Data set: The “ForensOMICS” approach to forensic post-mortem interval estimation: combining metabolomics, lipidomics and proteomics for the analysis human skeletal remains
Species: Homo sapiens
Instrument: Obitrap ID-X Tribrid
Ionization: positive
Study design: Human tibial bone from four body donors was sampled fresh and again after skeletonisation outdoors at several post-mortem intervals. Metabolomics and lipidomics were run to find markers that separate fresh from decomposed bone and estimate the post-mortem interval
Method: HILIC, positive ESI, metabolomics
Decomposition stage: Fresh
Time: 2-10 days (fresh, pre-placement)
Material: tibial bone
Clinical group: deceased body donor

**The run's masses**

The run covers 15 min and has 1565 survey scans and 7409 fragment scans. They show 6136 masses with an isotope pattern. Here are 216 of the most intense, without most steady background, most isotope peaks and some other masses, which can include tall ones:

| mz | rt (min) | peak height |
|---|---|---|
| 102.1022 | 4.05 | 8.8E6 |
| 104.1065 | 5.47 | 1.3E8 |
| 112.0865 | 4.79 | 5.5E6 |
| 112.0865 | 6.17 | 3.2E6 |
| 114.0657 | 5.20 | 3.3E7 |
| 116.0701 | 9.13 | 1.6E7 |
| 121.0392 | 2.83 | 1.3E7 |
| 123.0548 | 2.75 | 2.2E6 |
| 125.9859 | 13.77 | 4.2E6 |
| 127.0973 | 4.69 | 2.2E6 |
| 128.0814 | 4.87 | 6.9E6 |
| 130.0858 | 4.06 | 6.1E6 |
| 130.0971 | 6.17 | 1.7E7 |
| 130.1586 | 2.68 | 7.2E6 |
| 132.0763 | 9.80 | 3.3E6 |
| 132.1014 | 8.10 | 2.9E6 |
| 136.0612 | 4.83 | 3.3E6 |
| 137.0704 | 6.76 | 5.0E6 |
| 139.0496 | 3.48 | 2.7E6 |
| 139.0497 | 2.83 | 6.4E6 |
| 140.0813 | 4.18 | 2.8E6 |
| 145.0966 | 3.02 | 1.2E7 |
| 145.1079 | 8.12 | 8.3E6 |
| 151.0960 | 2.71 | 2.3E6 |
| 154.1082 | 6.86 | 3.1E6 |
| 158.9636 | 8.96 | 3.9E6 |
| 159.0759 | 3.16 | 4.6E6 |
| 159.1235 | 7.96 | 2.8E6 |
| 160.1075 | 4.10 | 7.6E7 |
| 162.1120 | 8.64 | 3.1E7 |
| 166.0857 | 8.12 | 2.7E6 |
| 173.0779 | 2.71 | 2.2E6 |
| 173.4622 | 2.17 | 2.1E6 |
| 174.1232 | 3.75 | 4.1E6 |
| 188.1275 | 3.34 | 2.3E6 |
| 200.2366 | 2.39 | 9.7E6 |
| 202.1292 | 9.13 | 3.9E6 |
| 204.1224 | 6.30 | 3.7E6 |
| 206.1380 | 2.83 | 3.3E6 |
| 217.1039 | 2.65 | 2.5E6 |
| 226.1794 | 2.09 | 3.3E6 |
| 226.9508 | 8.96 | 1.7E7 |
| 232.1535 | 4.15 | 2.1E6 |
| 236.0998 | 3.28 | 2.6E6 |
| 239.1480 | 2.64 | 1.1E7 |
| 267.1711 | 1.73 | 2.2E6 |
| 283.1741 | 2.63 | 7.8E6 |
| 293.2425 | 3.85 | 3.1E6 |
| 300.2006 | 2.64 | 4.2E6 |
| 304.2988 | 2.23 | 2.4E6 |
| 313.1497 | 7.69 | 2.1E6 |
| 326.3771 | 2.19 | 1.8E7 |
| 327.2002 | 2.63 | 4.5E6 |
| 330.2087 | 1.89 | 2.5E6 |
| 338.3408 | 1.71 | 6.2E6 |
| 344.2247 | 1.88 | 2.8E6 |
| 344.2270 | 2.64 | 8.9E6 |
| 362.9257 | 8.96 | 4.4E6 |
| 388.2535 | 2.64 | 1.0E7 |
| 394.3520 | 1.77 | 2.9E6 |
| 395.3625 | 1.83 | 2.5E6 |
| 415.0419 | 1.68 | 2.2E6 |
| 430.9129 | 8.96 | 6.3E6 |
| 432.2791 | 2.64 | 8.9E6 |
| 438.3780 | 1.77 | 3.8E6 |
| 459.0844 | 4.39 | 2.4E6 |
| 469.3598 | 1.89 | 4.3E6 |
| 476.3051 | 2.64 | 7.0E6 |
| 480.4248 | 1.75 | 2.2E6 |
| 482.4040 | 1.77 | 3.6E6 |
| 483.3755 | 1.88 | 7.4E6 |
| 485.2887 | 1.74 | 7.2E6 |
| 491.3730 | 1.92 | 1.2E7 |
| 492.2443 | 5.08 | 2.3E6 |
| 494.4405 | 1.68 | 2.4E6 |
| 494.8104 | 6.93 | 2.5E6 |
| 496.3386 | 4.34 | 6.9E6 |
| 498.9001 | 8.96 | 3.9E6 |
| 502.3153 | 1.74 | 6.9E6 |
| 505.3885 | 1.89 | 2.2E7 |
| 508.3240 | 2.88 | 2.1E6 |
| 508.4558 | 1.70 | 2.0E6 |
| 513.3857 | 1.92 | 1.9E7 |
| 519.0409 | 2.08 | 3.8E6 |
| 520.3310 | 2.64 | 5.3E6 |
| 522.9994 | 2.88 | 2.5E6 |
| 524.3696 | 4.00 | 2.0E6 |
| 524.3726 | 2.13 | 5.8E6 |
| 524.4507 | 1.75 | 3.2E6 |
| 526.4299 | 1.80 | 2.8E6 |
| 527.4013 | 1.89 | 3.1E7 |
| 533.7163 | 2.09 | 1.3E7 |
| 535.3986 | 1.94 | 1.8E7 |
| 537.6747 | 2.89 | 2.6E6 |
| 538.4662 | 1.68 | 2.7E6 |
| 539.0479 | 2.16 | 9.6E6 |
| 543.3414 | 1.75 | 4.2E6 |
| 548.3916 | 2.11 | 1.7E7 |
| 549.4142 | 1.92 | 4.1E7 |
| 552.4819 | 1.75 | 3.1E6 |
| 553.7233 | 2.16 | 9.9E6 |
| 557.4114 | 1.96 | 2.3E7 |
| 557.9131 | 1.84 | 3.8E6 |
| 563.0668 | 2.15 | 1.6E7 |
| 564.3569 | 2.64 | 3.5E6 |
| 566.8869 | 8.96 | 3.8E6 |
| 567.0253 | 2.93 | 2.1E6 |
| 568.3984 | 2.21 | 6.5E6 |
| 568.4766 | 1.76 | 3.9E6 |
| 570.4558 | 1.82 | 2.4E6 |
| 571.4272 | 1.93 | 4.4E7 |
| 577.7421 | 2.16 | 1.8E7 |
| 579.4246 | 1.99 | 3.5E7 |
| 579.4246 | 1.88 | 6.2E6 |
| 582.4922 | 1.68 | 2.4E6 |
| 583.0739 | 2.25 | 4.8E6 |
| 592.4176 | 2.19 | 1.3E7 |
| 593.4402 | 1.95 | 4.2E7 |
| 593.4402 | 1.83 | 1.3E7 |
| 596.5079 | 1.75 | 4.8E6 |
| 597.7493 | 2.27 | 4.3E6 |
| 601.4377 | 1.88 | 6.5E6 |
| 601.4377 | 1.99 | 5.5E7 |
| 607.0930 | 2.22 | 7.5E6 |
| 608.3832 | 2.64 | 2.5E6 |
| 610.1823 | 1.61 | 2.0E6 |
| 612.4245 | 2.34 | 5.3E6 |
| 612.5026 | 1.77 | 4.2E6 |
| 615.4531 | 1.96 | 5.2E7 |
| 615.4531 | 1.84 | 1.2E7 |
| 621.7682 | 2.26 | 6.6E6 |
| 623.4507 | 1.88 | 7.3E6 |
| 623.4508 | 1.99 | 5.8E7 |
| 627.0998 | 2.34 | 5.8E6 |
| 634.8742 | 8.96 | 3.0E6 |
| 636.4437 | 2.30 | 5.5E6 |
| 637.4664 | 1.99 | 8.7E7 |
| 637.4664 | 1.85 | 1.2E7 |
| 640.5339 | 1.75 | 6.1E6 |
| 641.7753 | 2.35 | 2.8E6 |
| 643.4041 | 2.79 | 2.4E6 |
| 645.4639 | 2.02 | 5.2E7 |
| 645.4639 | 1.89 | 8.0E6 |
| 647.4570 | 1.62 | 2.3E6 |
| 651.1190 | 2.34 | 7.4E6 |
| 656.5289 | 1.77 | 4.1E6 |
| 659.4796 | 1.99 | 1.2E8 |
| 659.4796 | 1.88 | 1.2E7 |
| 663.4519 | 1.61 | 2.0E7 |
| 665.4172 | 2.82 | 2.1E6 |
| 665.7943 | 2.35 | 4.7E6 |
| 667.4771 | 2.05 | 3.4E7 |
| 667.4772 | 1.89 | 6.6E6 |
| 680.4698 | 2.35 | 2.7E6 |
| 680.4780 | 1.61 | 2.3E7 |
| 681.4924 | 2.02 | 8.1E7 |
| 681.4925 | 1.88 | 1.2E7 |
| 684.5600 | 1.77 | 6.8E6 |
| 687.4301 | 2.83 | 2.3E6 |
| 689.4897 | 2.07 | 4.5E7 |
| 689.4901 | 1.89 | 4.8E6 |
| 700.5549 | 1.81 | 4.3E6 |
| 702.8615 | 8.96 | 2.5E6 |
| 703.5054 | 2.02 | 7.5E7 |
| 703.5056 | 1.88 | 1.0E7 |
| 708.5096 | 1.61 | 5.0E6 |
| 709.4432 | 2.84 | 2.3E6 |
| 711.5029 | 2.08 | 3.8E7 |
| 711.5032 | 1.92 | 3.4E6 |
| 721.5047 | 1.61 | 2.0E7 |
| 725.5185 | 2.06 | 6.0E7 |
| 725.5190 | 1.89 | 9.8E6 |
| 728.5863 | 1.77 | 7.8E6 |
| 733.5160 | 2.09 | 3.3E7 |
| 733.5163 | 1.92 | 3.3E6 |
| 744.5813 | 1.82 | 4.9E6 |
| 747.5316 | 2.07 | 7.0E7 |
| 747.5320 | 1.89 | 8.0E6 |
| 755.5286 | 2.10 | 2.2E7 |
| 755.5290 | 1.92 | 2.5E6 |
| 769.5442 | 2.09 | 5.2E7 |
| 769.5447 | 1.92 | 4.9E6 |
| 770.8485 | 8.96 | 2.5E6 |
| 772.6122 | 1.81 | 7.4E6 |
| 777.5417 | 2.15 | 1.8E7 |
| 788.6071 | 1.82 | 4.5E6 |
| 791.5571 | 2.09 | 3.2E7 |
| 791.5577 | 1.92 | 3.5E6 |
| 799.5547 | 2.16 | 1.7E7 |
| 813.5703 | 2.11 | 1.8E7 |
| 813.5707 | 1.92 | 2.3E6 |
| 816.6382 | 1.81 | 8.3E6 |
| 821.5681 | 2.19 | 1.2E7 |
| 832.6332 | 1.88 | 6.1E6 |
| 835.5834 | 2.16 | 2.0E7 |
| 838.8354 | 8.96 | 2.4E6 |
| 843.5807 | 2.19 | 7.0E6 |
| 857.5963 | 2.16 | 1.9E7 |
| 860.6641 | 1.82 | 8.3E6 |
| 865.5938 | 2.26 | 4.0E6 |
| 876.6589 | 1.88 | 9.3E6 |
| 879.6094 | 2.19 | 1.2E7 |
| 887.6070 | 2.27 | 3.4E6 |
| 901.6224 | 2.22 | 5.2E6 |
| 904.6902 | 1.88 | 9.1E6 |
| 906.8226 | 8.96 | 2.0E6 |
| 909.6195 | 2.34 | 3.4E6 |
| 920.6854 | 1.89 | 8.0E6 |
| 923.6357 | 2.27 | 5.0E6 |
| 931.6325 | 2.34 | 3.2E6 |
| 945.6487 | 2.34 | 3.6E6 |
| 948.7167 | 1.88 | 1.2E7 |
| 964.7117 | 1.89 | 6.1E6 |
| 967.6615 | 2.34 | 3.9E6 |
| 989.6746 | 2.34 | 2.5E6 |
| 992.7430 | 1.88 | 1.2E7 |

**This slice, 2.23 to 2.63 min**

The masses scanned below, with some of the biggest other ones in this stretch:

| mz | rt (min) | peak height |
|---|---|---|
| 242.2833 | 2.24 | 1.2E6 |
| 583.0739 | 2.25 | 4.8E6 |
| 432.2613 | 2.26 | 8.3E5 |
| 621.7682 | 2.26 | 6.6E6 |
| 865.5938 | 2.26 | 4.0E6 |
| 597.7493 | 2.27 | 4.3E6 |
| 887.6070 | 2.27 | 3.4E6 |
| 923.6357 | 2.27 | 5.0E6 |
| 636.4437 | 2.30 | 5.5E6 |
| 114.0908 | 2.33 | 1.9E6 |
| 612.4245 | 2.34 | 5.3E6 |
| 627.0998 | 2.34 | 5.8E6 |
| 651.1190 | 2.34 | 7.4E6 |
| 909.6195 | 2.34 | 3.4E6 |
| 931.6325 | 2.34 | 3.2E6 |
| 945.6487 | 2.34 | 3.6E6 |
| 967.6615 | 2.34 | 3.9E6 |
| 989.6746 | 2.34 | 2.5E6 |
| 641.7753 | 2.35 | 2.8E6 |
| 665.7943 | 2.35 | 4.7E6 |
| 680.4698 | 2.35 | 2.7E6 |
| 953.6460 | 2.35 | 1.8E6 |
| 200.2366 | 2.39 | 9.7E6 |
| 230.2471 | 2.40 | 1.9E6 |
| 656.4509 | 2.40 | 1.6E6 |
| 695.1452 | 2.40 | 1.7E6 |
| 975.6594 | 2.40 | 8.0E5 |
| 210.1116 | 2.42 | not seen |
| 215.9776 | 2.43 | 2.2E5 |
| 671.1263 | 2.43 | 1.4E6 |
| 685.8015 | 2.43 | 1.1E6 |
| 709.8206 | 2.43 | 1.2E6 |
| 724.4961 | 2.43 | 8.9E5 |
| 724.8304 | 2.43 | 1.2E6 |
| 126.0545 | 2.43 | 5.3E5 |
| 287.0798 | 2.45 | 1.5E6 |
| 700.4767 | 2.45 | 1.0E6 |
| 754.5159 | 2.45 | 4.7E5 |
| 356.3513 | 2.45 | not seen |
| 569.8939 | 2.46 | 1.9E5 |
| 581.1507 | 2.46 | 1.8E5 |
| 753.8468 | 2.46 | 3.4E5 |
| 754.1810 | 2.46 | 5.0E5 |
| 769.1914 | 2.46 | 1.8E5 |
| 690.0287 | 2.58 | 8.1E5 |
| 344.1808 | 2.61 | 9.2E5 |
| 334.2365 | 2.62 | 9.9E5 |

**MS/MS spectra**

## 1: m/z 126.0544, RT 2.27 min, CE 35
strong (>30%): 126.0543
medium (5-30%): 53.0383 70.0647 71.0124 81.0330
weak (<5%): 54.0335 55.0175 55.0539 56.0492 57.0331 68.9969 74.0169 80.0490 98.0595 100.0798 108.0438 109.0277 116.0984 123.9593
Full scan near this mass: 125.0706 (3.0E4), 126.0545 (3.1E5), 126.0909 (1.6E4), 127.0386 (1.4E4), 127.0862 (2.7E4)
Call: The ion is C6H8NO2+.
Fragment ions:
  53.0383 = C4H5+
  54.0335 = C3H4N+
  55.0175 = C3H3O+
  55.0539 = C4H7+
  56.0492 = C3H6N+
  57.0331 = C3H5O+
  68.9969 = C3HO2+
  70.0647 = C4H8N+
  71.0124 = C3H3O2+
  80.0490 = C5H6N+
  81.0330 = C5H5O+
  98.0595 = C5H8NO+
  108.0438 = C6H6NO+
  109.0277 = C6H5O2+
  126.0543 = C6H8NO2+ precursor

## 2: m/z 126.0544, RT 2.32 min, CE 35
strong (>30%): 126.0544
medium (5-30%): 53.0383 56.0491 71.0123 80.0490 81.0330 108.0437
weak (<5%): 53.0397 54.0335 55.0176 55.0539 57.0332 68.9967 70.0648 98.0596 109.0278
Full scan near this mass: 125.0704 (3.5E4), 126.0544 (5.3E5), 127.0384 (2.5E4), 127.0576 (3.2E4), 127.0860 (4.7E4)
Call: The ion is C6H8NO2+.
Fragment ions:
  53.0383 = C4H5+
  54.0335 = C3H4N+
  55.0176 = C3H3O+
  55.0539 = C4H7+
  56.0491 = C3H6N+
  57.0332 = C3H5O+
  68.9967 = C3HO2+
  70.0648 = C4H8N+
  71.0123 = C3H3O2+
  80.0490 = C5H6N+
  81.0330 = C5H5O+
  98.0596 = C5H8NO+
  108.0437 = C6H6NO+
  109.0278 = C6H5O2+
  126.0544 = C6H8NO2+ precursor

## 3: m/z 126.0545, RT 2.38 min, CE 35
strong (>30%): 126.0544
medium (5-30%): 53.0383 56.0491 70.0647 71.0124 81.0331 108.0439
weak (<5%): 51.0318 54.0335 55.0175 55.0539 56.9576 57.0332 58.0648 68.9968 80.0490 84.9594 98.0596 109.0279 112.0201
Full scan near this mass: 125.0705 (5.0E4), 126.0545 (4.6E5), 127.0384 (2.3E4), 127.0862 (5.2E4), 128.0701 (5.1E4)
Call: The ion is C6H8NO2+.
Fragment ions:
  53.0383 = C4H5+
  54.0335 = C3H4N+
  55.0175 = C3H3O+
  55.0539 = C4H7+
  56.0491 = C3H6N+
  57.0332 = C3H5O+
  68.9968 = C3HO2+
  70.0647 = C4H8N+
  71.0124 = C3H3O2+
  80.0490 = C5H6N+
  81.0331 = C5H5O+
  98.0596 = C5H8NO+
  108.0439 = C6H6NO+
  109.0279 = C6H5O2+
  126.0544 = C6H8NO2+ precursor

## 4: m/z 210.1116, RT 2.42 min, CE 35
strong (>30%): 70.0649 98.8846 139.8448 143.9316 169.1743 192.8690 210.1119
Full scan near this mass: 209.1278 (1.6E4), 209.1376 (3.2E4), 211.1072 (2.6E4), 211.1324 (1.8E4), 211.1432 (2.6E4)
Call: Best ion formula, uncertain: C11H16NO3+. Some main peaks are unassigned, so the spectrum may be mixed.

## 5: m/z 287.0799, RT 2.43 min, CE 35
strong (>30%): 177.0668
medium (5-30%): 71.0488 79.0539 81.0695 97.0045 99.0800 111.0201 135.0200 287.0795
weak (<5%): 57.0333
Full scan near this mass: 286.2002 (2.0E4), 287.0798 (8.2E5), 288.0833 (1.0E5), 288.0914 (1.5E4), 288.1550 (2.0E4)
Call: [M+H]+ of C9H20O6P2, probably CCC1(COP(C)(=O)OC)COP(C)(=O)OC1. Likely class: Organooxygen compounds.
Ranked candidates for C9H20O6P2 [M+H]+:
  CCC1(COP(C)(=O)OC)COP(C)(=O)OC1 0.78
  other 0.22
Fragment ions:
  71.0488 = C4H7O+
  79.0539 = C6H7+
  81.0695 = C6H9+
  97.0045 = CH6O3P+
  99.0800 = C6H11O+
  111.0201 = C2H8O3P+
  135.0200 = C4H8O3P+
  177.0668 = C7H14O3P+ (*CC1(CC)COP(C)(=O)OC1)
  287.0795 = C9H21O6P2+ precursor

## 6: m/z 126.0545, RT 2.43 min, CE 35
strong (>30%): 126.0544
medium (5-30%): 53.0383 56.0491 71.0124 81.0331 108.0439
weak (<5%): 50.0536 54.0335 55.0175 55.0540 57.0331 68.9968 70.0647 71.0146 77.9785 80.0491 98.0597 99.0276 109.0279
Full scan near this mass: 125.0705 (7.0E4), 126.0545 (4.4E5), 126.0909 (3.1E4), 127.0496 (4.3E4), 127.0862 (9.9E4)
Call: C6H8NO2+; most likely C6H7NO2 as [M+H]+. No structure assigned.
Ranked candidates for C6H7NO2 [M+H]+:
  2-methyl-4H-1,4-oxazepin-5-one, CC1=CNC(=O)C=CO1 0.06
  Cc1occc(=O)c1N (in silico) 0.04
  Cc1c(N)occc1=O (in silico) 0.03
  other 0.87
Fragment ions:
  53.0383 = C4H5+
  54.0335 = C3H4N+
  55.0175 = C3H3O+
  55.0540 = C4H7+
  56.0491 = C3H6N+
  57.0331 = C3H5O+
  68.9968 = C3HO2+
  70.0647 = C4H8N+
  71.0124 = C3H3O2+
  80.0491 = C5H6N+
  81.0331 = C5H5O+
  98.0597 = C5H8NO+
  108.0439 = C6H6NO+
  109.0279 = C6H5O2+
  126.0544 = C6H8NO2+ precursor

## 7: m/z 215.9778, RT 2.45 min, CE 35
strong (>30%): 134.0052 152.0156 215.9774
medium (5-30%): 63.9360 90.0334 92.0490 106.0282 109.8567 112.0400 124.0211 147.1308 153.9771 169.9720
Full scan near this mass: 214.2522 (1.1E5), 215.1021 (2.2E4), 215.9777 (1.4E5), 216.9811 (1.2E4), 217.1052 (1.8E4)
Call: [M+H]+ of 2-Benzothiazolesulfonic acid (C7H5NO3S2); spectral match. O=S(=O)(O)c1nc2ccccc2s1. Belongs to Benzothiazoles.
Fragment ions:
  90.0334 = C6H4N+
  92.0490 = C6H6N+
  106.0282 = C6H4NO+
  124.0211 = C6H6NS+
  134.0052 = C7H4NS+ (*c1nc2ccccc2s1)
  152.0156 = C7H6NOS+
  153.9771 = C6H4NS2+
  169.9720 = C6H4NOS2+
  215.9774 = C7H6NO3S2+ precursor

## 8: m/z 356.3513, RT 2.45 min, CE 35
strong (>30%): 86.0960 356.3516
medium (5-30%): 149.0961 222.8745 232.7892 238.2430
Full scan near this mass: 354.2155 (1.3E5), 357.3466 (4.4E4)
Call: The ion is C22H46NO2+.

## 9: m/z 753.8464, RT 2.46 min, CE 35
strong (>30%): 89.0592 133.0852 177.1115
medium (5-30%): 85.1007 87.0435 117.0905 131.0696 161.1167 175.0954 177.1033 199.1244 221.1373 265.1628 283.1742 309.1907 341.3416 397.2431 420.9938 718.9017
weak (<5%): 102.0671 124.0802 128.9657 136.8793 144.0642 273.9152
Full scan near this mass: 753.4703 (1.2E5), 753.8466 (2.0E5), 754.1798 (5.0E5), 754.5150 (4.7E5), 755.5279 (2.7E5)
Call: No confident match or formula. The spectrum may be mixed.

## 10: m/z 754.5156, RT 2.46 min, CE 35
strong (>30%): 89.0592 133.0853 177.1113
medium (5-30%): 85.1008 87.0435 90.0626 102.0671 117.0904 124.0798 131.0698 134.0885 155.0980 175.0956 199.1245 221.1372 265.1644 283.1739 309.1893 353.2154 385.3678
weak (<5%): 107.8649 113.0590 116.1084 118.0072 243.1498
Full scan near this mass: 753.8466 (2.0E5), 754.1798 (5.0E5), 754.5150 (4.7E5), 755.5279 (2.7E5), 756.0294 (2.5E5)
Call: Unassigned. The spectrum may be mixed.

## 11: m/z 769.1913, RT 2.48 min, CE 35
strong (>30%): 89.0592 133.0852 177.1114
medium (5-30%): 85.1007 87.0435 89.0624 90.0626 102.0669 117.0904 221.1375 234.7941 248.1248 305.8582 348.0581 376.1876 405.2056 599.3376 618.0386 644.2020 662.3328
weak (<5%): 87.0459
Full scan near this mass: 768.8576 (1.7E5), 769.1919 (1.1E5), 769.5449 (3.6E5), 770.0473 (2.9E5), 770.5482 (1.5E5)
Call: No confident match or formula. The spectrum may be mixed.

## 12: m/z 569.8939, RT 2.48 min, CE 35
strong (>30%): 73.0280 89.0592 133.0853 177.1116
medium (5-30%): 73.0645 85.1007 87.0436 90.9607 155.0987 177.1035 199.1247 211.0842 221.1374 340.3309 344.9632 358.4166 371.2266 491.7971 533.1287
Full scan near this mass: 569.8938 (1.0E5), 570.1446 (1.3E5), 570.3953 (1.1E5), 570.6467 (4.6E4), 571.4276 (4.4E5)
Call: Not annotated. The spectrum may be mixed.

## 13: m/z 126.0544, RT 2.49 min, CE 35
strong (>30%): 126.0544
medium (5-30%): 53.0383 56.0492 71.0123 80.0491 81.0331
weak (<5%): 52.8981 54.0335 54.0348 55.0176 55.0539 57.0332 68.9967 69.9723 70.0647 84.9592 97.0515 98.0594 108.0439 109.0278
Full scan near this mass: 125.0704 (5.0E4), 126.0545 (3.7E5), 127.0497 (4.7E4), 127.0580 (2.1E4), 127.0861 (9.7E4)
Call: C6H8NO2+; most likely C6H7NO2 as [M+H]+. No structure assigned.
Ranked candidates for C6H7NO2 [M+H]+:
  2-methyl-4H-1,4-oxazepin-5-one, CC1=CNC(=O)C=CO1 0.06
  Cc1occc(=O)c1N (in silico) 0.04
  Cc1c(N)occc1=O (in silico) 0.03
  other 0.87
Fragment ions:
  53.0383 = C4H5+
  54.0335 = C3H4N+
  55.0176 = C3H3O+
  55.0539 = C4H7+
  56.0492 = C3H6N+
  57.0332 = C3H5O+
  68.9967 = C3HO2+
  70.0647 = C4H8N+
  71.0123 = C3H3O2+
  80.0491 = C5H6N+
  81.0331 = C5H5O+
  98.0594 = C5H8NO+
  108.0439 = C6H6NO+
  109.0278 = C6H5O2+
  126.0544 = C6H8NO2+ precursor

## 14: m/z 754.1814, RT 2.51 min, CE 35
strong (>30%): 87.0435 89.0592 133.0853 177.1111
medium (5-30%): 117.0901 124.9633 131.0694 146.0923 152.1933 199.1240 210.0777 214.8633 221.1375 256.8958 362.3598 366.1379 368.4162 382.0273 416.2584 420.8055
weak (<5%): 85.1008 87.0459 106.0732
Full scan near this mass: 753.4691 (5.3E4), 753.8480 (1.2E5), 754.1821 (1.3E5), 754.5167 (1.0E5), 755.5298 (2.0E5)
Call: No annotation. The spectrum may be mixed.

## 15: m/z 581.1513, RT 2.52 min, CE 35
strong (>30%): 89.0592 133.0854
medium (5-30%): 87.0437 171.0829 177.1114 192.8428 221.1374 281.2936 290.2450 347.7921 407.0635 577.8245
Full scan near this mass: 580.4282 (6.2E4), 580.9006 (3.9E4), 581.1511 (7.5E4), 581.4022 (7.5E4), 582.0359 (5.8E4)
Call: No annotation. The spectrum may be mixed.

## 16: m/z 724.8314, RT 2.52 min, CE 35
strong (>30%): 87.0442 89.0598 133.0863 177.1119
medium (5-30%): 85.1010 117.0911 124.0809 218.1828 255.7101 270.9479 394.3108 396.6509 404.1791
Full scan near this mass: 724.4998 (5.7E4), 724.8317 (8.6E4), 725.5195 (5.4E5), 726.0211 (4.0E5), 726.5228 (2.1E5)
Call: Not annotated.

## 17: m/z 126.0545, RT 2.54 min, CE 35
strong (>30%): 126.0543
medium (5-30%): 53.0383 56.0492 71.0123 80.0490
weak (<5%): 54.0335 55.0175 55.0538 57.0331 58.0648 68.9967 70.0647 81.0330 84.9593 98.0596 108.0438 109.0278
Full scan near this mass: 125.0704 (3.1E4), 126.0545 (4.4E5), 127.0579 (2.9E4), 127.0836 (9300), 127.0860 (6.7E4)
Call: The ion is C6H8NO2+.
Fragment ions:
  53.0383 = C4H5+
  54.0335 = C3H4N+
  55.0175 = C3H3O+
  55.0538 = C4H7+
  56.0492 = C3H6N+
  57.0331 = C3H5O+
  68.9967 = C3HO2+
  70.0647 = C4H8N+
  71.0123 = C3H3O2+
  80.0490 = C5H6N+
  81.0330 = C5H5O+
  98.0596 = C5H8NO+
  108.0438 = C6H6NO+
  109.0278 = C6H5O2+
  126.0543 = C6H8NO2+ precursor

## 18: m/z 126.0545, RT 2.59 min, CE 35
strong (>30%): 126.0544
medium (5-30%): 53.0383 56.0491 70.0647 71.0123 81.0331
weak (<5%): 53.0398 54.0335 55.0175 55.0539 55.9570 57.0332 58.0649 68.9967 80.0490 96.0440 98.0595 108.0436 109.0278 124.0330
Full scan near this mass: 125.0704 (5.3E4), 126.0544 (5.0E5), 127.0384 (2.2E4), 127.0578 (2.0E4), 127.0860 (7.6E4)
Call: The ion is C6H8NO2+.
Fragment ions:
  53.0383 = C4H5+
  54.0335 = C3H4N+
  55.0175 = C3H3O+
  55.0539 = C4H7+
  56.0491 = C3H6N+
  57.0332 = C3H5O+
  68.9967 = C3HO2+
  70.0647 = C4H8N+
  71.0123 = C3H3O2+
  80.0490 = C5H6N+
  81.0331 = C5H5O+
  96.0440 = C5H6NO+
  98.0595 = C5H8NO+
  108.0436 = C6H6NO+
  109.0278 = C6H5O2+
  126.0544 = C6H8NO2+ precursor

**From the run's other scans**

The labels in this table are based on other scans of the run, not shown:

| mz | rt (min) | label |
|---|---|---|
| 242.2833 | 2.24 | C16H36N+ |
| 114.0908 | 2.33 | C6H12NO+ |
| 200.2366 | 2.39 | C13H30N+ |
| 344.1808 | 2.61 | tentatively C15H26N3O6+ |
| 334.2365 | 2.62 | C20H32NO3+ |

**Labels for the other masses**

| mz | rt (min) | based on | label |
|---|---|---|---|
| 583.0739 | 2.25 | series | probably an ethoxylated polymer, in a series 44.026 Da apart in neutral mass |
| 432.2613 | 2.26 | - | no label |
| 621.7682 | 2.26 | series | probably an ethoxylated polymer, in a series 44.026 Da apart in neutral mass |
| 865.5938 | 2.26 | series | probably an ethoxylated polymer, in a series 44.026 Da apart in neutral mass |
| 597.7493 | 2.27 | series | probably an ethoxylated polymer, in a series 44.026 Da apart in neutral mass |
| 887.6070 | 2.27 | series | probably an ethoxylated polymer, in a series 44.026 Da apart in neutral mass |
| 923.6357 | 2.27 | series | probably an ethoxylated polymer, in a series 44.026 Da apart in neutral mass |
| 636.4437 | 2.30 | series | probably an ethoxylated polymer, in a series 44.026 Da apart in neutral mass |
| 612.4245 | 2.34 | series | probably an ethoxylated polymer, in a series 44.026 Da apart in neutral mass |
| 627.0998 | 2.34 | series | probably an ethoxylated polymer, in a series 44.026 Da apart in neutral mass |
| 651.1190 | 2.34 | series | probably an ethoxylated polymer, in a series 44.026 Da apart in neutral mass |
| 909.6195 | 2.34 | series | probably an ethoxylated polymer, in a series 44.026 Da apart in neutral mass |
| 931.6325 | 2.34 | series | probably an ethoxylated polymer, in a series 44.026 Da apart in neutral mass |
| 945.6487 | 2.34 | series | probably an ethoxylated polymer, in a series 44.026 Da apart in neutral mass |
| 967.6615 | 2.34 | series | probably an ethoxylated polymer, in a series 44.026 Da apart in neutral mass |
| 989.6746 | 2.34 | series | probably an ethoxylated polymer, in a series 44.026 Da apart in neutral mass |
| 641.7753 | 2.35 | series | probably an ethoxylated polymer, in a series 44.026 Da apart in neutral mass |
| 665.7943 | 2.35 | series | probably an ethoxylated polymer, in a series 44.026 Da apart in neutral mass |
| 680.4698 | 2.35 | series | probably an ethoxylated polymer, in a series 44.026 Da apart in neutral mass |
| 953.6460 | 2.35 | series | probably an ethoxylated polymer, in a series 44.026 Da apart in neutral mass |
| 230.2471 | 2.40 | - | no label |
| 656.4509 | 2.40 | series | probably an ethoxylated polymer, in a series 44.026 Da apart in neutral mass |
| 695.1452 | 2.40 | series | probably an ethoxylated polymer, in a series 44.026 Da apart in neutral mass |
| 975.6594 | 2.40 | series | probably an ethoxylated polymer, in a series 44.026 Da apart in neutral mass |
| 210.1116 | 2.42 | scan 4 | tentatively C11H16NO3+ (the spectrum may be mixed) (not in the survey scan, so doubtful) |
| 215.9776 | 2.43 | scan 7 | putatively 2-Benzothiazolesulfonic acid, C7H5NO3S2 [M+H]+, usually a lab contaminant |
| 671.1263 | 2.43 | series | probably an ethoxylated polymer, in a series 44.026 Da apart in neutral mass |
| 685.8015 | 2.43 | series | probably an ethoxylated polymer, in a series 44.026 Da apart in neutral mass |
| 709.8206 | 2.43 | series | probably an ethoxylated polymer, in a series 44.026 Da apart in neutral mass |
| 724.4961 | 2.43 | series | probably an ethoxylated polymer, in a series 44.026 Da apart in neutral mass |
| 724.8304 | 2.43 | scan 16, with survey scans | probably an isotope peak of 724.4961 |
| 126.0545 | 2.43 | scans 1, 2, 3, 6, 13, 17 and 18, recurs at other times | probably C6H7NO2 [M+H]+ (perhaps background, or a peak's tail) |
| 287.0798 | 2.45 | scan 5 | likely CCC1(COP(C)(=O)OC)COP(C)(=O)OC1, C9H20O6P2 [M+H]+, usually a lab contaminant |
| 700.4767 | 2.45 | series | probably an ethoxylated polymer, in a series 44.026 Da apart in neutral mass |
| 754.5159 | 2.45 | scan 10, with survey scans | probably an isotope peak of 753.8468 |
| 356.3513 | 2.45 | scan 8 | probably C22H46NO2+ (not in the survey scan, so doubtful) |
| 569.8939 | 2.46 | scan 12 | no label |
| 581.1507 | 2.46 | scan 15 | no label |
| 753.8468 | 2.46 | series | probably an ethoxylated polymer, in a series 44.026 Da apart in neutral mass |
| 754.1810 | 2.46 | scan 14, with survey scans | probably an isotope peak of 753.8468 |
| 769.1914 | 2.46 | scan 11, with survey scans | probably an isotope peak of 768.5223 |
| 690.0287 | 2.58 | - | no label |